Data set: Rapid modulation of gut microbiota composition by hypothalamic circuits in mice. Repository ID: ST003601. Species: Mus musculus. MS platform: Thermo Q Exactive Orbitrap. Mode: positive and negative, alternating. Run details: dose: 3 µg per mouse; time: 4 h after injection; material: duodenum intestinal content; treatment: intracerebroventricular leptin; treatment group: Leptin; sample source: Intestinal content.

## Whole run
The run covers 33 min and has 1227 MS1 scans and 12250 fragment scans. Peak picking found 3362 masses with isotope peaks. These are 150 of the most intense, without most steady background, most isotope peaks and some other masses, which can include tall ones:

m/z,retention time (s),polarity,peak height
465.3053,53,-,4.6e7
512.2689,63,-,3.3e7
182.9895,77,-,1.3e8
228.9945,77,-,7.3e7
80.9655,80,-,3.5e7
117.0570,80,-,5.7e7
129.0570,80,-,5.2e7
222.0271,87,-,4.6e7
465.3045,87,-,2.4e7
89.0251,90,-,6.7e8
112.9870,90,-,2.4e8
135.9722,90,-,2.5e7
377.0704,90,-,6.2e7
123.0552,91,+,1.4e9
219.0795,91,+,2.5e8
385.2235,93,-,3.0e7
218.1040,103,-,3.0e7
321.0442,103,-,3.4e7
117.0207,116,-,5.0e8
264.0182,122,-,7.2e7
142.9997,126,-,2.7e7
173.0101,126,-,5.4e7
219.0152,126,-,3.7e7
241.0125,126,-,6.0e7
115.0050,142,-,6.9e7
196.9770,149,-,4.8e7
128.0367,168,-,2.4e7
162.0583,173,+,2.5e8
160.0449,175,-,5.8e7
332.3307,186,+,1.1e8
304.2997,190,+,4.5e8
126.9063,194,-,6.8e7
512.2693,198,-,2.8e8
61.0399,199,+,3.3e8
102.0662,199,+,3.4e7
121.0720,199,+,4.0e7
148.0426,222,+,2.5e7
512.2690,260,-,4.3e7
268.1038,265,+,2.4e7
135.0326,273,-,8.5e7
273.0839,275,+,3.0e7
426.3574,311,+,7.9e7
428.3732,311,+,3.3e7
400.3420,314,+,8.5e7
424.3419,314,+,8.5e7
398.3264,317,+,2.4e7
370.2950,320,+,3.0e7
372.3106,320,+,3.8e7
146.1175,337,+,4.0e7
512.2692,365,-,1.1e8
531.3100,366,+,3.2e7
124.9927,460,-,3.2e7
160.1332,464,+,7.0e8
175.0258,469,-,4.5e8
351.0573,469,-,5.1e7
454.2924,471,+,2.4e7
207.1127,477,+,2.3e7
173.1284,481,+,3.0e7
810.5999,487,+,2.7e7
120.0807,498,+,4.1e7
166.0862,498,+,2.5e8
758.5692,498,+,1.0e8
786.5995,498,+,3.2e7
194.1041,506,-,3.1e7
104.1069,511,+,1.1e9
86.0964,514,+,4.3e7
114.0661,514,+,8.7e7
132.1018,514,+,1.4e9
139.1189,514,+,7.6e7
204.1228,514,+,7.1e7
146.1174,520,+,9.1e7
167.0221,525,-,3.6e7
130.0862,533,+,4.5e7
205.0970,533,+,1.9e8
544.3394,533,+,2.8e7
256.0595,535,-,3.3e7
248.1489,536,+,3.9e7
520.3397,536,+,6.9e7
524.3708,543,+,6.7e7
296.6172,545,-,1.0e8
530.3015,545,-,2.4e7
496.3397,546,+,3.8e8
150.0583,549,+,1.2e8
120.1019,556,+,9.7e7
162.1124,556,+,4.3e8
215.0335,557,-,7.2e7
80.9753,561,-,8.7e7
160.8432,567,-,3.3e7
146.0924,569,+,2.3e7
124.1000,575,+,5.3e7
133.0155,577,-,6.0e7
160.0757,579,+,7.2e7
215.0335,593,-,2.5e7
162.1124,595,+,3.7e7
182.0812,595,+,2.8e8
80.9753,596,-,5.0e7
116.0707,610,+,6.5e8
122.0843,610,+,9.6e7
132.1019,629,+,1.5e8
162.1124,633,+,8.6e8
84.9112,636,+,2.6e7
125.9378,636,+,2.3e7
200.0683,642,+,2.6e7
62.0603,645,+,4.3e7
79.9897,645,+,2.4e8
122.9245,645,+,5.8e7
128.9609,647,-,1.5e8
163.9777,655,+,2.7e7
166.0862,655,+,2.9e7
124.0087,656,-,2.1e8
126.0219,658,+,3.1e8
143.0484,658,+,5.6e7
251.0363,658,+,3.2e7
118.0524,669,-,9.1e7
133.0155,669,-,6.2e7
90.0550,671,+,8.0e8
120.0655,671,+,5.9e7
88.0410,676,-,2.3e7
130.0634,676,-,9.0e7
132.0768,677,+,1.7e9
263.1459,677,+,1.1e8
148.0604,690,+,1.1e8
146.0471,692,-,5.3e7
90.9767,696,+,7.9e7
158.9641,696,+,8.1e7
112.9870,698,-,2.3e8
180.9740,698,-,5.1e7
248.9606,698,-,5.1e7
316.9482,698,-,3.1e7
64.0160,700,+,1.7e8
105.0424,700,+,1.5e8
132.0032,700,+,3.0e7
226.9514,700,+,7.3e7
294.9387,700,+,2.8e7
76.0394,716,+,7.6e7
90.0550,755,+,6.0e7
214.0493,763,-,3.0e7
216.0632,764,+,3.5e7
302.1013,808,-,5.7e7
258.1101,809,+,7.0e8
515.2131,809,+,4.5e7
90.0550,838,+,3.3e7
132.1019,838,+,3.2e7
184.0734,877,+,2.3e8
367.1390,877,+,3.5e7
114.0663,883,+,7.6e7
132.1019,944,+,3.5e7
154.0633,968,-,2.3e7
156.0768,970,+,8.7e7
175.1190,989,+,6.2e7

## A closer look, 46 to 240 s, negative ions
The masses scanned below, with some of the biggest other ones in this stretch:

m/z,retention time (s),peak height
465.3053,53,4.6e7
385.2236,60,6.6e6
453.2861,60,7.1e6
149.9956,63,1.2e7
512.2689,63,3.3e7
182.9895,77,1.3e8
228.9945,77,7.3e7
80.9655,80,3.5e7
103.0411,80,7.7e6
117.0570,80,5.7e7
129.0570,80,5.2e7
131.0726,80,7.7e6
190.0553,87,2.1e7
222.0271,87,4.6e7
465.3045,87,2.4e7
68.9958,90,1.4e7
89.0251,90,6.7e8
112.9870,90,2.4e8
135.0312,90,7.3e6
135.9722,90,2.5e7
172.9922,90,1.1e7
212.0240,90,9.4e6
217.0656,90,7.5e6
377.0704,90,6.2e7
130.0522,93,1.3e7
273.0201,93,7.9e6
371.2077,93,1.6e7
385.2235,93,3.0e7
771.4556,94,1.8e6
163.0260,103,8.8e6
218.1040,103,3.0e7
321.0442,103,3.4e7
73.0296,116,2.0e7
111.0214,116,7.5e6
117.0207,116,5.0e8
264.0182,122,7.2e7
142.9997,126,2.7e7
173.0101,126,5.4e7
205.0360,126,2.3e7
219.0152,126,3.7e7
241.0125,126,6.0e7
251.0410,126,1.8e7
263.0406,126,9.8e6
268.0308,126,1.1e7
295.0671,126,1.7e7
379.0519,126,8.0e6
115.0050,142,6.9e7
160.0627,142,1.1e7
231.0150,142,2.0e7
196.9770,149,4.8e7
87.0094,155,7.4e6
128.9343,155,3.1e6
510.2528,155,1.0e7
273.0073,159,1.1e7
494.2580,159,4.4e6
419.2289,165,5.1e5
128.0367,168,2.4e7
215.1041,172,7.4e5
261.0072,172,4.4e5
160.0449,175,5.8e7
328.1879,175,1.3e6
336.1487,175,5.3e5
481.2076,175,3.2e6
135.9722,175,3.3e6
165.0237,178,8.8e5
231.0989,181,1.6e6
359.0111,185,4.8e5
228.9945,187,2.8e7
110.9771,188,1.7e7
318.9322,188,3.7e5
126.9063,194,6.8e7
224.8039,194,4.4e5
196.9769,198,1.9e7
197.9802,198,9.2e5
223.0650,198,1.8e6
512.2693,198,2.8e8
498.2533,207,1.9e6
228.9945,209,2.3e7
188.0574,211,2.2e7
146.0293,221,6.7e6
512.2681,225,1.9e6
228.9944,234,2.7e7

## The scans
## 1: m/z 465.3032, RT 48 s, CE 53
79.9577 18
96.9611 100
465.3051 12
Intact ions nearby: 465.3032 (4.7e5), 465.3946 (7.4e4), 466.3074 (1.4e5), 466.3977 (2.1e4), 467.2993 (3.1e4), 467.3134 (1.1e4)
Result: Likely cholesterol sulfate, CC(C)CCCC(C)C1CCC2C3CC=C4CC(OS(=O)(=O)O)CCC4(C)C3CCC12C or a close isomer (C27H46O4S, [M-H]-). A better scan would help confirm this.
Assigned peaks: 96.9611: HO4S- | 465.3051: C27H45O4S- precursor
Ranked candidates for C27H46O4S [M-H]-: cholesterol sulfate, CC(C)CCCC(C)C1CCC2C3CC=C4CC(OS(=O)(=O)O)CCC4(C)C3CCC12C, p=38% | 5a-cholest-7-en-3b-ol sulfate, CC(C)CCCC(C)C1CCC2C3=CCC4CC(OS(=O)(=O)O)CCC4(C)C3CCC21C, p=11% | none of these, p=51%

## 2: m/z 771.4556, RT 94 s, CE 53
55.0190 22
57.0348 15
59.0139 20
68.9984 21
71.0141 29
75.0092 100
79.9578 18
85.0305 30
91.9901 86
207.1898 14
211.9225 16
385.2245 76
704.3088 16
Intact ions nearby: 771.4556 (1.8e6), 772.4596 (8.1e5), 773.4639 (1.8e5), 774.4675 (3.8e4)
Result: The ion at 385.2245 would be the monomer if this is a proton-bound dimer. Small ions: 75.0092 C2H3O3-, 71.0141 C3H3O2-, 59.0139 C2H3O2-, 57.0348 C3H5O-, 55.0190 C3H3O-. No confident formula. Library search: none.

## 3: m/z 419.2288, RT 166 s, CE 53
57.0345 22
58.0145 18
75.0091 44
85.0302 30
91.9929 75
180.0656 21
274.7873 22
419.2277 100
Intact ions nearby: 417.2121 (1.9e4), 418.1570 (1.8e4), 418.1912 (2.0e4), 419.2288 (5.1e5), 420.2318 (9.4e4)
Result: Small ions: 75.0091 C2H3O3-, 57.0345 C3H5O-. No confident formula. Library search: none.

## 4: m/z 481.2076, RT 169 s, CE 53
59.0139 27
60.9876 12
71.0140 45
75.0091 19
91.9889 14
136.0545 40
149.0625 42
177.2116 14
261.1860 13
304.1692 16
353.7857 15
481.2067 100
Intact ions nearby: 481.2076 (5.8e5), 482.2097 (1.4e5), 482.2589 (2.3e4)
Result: Likely formula C24H34O10 ([M-H]-, ion C24H33O10-).

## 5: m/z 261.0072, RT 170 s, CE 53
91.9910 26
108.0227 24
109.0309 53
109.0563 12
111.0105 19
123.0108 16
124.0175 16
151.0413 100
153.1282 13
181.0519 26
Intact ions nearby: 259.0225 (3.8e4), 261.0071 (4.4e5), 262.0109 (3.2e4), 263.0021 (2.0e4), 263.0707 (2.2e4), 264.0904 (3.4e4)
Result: Tentative composition C9H9O7S-. This ion alone may not settle the call.

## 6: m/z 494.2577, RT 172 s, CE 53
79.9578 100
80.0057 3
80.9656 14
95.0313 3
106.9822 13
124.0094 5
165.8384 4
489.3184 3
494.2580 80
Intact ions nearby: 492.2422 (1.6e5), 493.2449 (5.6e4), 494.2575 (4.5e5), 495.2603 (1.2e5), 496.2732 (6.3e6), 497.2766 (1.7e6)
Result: Likely formula C26H41NO6S ([M-H]-, ion C26H40NO6S-).
Assigned peaks: 80.9656: HO3S- | 494.2580: C26H40NO6S- precursor
Ranked candidates for C26H41NO6S [M-H]-: CC(=CCC(=O)NCCS(=O)(=O)O)C1CCC2C3C(O)CC4CC(=O)CCC4(C)C3CCC12C, p=6% | CC(CCC(=O)NCCS(=O)(=O)O)C1CCC2C3C=CC4CC(=O)CCC4(C)C3CC(O)C12C (in silico), p=4% | none of these, p=90%

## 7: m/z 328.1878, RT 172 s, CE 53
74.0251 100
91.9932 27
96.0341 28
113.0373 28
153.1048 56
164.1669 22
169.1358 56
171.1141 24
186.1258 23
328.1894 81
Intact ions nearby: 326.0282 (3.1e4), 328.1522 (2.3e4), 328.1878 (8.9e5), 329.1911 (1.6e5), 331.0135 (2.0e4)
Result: Small ions: 171.1141 C8H15N2O2-, 74.0251 C2H4NO2-. Possible markers: 74.0251 (glycinate). No confident formula. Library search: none.

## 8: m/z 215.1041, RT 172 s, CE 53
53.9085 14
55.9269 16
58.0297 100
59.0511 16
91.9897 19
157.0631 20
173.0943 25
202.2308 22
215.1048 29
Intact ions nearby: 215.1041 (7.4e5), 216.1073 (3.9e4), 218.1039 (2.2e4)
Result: [M-H]- of C9H16N2O4; best candidate, uncertain: 2,5-Bis(acetylamino)pentanoic acid, CC(=O)NCCCC(NC(C)=O)C(=O)O. A better scan would help confirm this.
Assigned peaks: 58.0297: C2H4NO- (C7H11NO3 lost) | 59.0511: C3H7O- (C6H8N2O3 lost) | 173.0943: C7H13N2O3- (C2H2O lost) | 215.1048: C9H15N2O4- precursor
Ranked candidates for C9H16N2O4 [M-H]-: 2,5-Bis(acetylamino)pentanoic acid, CC(=O)NCCCC(NC(C)=O)C(=O)O, p=67% | none of these, p=33%

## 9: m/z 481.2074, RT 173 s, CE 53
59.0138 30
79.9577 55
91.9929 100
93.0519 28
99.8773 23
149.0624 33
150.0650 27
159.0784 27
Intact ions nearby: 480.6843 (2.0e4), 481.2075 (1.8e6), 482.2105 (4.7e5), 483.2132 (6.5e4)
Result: The ion is C24H33O10-. A better scan would help confirm this. Some main peaks are unassigned, so the spectrum may be mixed.

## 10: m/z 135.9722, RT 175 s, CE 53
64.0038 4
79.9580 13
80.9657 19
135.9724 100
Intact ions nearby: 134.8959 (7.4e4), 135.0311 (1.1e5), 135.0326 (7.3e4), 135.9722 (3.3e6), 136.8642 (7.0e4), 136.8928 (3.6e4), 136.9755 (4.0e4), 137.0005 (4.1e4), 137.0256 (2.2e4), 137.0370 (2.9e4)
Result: Likely inorganic or metal-containing ion. A better scan would help confirm this.

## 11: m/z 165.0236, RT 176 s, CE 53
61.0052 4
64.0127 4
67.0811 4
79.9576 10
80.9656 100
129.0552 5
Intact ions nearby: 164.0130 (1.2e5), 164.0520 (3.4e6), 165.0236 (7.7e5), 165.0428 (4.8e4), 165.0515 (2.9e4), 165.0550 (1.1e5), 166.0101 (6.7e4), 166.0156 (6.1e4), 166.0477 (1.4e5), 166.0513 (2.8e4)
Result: Likely inorganic or metal-containing ion.

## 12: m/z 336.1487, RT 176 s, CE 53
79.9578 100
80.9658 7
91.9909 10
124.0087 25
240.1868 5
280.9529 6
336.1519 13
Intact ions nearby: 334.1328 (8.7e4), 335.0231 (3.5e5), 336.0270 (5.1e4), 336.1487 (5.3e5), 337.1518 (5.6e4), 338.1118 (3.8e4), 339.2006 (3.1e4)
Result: Formula candidates: C14H26NO6S-, score 0.11. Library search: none.

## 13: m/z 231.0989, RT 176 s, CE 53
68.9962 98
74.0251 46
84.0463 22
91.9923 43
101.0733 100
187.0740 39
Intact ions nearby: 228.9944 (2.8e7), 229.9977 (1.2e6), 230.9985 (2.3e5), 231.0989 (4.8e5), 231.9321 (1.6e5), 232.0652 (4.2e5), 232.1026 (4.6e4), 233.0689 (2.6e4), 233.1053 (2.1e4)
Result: Likely formula C9H16N2O5 ([M-H]-, ion C9H15N2O5-).

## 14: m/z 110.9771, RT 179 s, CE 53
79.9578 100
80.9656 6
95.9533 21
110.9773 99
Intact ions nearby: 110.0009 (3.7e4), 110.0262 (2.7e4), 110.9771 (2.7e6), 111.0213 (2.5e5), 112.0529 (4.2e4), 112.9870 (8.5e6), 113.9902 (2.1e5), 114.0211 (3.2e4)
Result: Likely inorganic or metal-containing ion.

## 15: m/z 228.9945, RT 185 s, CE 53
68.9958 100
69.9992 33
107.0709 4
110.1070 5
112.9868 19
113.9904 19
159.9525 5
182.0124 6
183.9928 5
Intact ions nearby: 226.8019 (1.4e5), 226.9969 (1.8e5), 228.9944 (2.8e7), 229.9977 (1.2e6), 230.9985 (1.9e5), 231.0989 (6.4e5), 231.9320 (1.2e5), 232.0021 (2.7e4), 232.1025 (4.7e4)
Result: The ion is C4H3F6O4-. A better scan would help confirm this.
Assigned peaks: 68.9958: CF3- (C3H3F3O4 lost)

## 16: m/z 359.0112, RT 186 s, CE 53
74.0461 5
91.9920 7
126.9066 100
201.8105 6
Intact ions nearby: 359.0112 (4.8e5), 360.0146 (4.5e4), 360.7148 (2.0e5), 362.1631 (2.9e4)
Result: Likely inorganic or metal-containing ion.

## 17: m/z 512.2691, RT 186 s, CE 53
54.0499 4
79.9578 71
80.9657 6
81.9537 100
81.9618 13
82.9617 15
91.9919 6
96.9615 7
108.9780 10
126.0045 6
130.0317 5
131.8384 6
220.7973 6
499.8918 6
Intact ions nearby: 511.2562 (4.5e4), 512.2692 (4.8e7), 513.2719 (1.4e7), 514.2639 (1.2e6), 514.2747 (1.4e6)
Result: Likely formula C26H43NO7S ([M-H]-, ion C26H42NO7S-). Some main peaks are unassigned, so the spectrum may be mixed.

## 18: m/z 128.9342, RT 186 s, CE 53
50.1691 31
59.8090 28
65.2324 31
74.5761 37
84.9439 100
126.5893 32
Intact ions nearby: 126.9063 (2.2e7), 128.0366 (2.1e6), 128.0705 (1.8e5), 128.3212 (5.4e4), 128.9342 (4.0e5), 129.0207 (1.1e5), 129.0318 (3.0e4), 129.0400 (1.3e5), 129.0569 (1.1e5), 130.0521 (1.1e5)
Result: Likely inorganic or metal-containing ion. A better scan would help confirm this.

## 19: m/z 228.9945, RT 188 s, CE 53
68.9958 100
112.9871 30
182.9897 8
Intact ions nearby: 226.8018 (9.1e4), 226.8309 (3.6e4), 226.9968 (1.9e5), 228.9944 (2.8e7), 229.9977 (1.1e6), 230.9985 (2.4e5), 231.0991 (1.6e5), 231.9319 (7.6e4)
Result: Tentative composition C4H3F6O4-.
Assigned peaks: 68.9958: CF3- (C3H3F3O4 lost) | 182.9897: C3HF6O2- (CH2O2 lost)

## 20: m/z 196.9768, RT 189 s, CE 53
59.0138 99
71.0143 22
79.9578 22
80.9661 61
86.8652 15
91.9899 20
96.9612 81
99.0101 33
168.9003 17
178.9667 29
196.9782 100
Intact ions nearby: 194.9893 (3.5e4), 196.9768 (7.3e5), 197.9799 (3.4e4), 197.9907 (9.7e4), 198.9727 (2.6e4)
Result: Precursor loses H2O to 178.9667. Small ions: 71.0143 C3H3O2-, 59.0138 C2H3O2-. No confident formula. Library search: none.

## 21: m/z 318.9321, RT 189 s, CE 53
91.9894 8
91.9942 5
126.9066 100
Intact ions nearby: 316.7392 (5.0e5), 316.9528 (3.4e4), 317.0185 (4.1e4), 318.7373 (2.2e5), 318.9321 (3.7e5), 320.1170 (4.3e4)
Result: Likely inorganic or metal-containing ion.

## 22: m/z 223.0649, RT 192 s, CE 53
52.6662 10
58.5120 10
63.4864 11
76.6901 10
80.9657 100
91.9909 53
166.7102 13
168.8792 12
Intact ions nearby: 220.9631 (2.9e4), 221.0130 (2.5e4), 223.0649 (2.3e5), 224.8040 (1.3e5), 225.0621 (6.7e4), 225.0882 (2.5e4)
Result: Likely formula C8H16O5S ([M-H]-, ion C8H15O5S-). A better scan would help confirm this.
Assigned peaks: 80.9657: HO3S- (C8H14O2 lost)

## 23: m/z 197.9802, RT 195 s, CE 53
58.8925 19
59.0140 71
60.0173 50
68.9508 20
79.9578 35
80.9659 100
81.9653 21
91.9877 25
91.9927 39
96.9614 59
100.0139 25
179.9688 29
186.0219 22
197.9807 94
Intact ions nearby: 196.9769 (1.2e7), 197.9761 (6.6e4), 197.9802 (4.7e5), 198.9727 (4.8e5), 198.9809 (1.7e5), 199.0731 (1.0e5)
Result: Precursor loses H2O to 179.9688. Small ions: 59.0140 C2H3O2-. No confident formula. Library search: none.

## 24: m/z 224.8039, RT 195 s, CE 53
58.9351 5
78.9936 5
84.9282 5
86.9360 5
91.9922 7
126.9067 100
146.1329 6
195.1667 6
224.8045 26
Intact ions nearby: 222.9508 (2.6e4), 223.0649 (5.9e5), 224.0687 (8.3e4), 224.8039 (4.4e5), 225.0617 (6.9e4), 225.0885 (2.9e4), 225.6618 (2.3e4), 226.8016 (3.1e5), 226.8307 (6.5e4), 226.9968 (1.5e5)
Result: Likely inorganic or metal-containing ion.

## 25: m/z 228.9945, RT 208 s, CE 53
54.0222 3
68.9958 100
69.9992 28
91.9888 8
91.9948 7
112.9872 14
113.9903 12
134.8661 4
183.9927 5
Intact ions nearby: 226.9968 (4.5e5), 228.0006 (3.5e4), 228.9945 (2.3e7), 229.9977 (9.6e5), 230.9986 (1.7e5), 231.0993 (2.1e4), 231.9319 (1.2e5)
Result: The ion is C4H3F6O4-. Likely class: Organooxygen compounds. A better scan would help confirm this.
Assigned peaks: 68.9958: CF3- (C3H3F3O4 lost)

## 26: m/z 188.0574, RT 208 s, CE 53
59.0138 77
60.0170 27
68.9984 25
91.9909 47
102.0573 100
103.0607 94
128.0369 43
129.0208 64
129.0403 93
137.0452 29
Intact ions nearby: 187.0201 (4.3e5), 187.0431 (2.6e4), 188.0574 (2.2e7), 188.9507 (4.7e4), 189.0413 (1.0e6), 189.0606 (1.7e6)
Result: Precursor loses C2H4O2 to 128.0369, C3H2O3 to 102.0573, C5H7NO3 to 59.0138. Small ions: 59.0138 C2H3O2-. No confident formula. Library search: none.

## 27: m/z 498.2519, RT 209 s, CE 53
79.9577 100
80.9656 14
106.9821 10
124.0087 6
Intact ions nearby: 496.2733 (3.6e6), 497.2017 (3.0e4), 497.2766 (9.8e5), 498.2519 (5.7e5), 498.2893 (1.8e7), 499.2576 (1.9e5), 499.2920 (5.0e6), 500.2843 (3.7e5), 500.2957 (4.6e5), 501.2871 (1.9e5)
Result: Likely formula C25H41NO7S ([M-H]-, ion C25H40NO7S-). The spectrum may be mixed.
Assigned peaks: 80.9656: HO3S-
Ranked candidates for C25H41NO7S [M-H]-: CC(CC(=O)NCCS(=O)(=O)O)C1CCC2C3C(=O)CC4CC(O)CCC4(C)C3CC(O)C12C (in silico), p=12% | none of these, p=88%

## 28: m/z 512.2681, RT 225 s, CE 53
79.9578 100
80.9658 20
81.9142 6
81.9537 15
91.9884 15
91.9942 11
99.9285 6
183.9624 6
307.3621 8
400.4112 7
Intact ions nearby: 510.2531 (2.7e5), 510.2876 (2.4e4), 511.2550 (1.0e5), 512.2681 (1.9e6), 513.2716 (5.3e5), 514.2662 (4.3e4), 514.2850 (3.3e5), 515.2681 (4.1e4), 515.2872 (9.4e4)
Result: Likely formula C26H43NO7S ([M-H]-, ion C26H42NO7S-). Likely class: Steroids and steroid derivatives.
Assigned peaks: 80.9658: HO3S-
Ranked candidates for C26H43NO7S [M-H]-: CC(C=CC(=O)NCCS(=O)(=O)O)C1CCC2C3C(O)C(O)C4CC(O)CCC4(C)C3CCC12C, p=15% | CC(CCC(=O)NCCS(=O)(=O)O)C1CCC2C3C(O)C=C4CC(O)CCC4(C)C3CC(O)C12C (in silico), p=3% | none of these, p=82%

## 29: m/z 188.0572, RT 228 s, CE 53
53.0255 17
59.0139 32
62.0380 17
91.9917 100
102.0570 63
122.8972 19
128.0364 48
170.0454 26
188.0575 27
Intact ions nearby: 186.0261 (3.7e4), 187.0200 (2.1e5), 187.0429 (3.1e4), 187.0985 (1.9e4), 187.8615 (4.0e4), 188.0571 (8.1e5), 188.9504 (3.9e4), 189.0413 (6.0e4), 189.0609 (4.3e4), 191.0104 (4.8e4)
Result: Tentative composition C7H10NO5-.
Assigned peaks: 59.0139: C2H3O2- (C5H7NO3 lost) | 102.0570: C4H8NO2- (C3H2O3 lost) | 128.0364: C5H6NO3- (C2H4O2 lost) | 170.0454: C7H8NO4- (H2O lost) | 188.0575: C7H10NO5- precursor

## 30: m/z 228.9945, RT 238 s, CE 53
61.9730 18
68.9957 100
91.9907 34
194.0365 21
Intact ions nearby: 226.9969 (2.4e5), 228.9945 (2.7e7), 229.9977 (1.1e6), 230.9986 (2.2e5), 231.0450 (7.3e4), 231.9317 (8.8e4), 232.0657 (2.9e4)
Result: The ion is C4H3F6O4-. A better scan would help confirm this.
Assigned peaks: 68.9957: CF3- (C3H3F3O4 lost)

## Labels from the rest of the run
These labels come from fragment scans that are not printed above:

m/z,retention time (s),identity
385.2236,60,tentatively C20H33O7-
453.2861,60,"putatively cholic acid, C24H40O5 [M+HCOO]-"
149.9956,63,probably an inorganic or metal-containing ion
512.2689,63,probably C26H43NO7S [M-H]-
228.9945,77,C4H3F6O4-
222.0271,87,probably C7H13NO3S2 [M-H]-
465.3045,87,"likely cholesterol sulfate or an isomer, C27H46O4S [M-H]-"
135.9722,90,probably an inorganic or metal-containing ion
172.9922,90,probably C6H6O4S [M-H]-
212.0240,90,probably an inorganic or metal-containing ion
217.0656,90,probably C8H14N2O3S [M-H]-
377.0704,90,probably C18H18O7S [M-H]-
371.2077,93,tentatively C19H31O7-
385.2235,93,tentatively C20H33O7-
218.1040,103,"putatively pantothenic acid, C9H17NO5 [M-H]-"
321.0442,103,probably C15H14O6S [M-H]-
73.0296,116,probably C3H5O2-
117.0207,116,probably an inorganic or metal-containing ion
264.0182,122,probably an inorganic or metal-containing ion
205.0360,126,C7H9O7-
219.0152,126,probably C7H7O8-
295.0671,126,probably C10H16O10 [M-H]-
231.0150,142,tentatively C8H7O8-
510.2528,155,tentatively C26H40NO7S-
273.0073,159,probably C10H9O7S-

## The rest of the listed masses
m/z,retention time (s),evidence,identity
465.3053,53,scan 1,"likely cholesterol sulfate or an isomer, C27H46O4S [M-H]-"
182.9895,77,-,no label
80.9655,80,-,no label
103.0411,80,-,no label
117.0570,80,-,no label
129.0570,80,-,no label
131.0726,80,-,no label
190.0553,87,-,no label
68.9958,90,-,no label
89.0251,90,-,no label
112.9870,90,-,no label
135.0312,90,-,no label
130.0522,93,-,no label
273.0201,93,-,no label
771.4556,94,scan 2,no label
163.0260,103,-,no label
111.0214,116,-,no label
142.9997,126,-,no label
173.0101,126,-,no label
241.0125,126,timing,probably [M+Cl]- of the molecule that gives 205.0360 (C7H10O7)
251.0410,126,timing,probably [M+HCOO]- of the molecule that gives 205.0360 (C7H10O7)
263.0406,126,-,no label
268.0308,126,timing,probably [M+NO3]- of the molecule that gives 205.0360 (C7H10O7)
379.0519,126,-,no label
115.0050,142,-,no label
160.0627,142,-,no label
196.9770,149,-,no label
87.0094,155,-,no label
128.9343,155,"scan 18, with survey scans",probably an isotope peak of 126.9373
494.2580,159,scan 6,probably C26H41NO6S [M-H]-
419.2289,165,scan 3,no label
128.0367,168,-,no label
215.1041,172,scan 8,"tentatively 2,5-Bis(acetylamino)pentanoic acid, C9H16N2O4 [M-H]-"
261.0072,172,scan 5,tentatively C9H9O7S-
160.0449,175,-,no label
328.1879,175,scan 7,no label
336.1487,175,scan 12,no label
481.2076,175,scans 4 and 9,probably C24H34O10 [M-H]-
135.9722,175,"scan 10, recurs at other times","probably an inorganic or metal-containing ion (perhaps background, or a peak's tail)"
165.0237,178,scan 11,probably an inorganic or metal-containing ion
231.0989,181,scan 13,probably C9H16N2O5 [M-H]-
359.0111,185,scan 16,probably an inorganic or metal-containing ion
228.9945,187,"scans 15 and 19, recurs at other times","probably C4H3F6O4- (perhaps background, or a peak's tail)"
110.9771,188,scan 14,probably an inorganic or metal-containing ion
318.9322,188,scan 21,probably an inorganic or metal-containing ion
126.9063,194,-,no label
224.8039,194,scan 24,probably an inorganic or metal-containing ion
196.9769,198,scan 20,no label
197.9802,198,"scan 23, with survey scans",probably an isotope peak of 196.9769
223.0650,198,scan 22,probably C8H16O5S [M-H]-
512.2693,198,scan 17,probably C26H43NO7S [M-H]- (the spectrum may be mixed)
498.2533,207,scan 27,probably C25H41NO7S [M-H]- (the spectrum may be mixed)
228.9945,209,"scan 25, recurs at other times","probably C4H3F6O4- (perhaps background, or a peak's tail)"
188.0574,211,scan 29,tentatively C7H10NO5-
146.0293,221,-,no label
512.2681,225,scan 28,probably C26H43NO7S [M-H]-
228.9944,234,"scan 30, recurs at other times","probably C4H3F6O4- (perhaps background, or a peak's tail)"

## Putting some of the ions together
- At 126 s, 4 masses probably come from one molecule, C7H10O7: 205.0360 [M-H]-, 251.0410 [M+HCOO]-, 241.0125 [M+Cl]- and 268.0308 [M+NO3]-.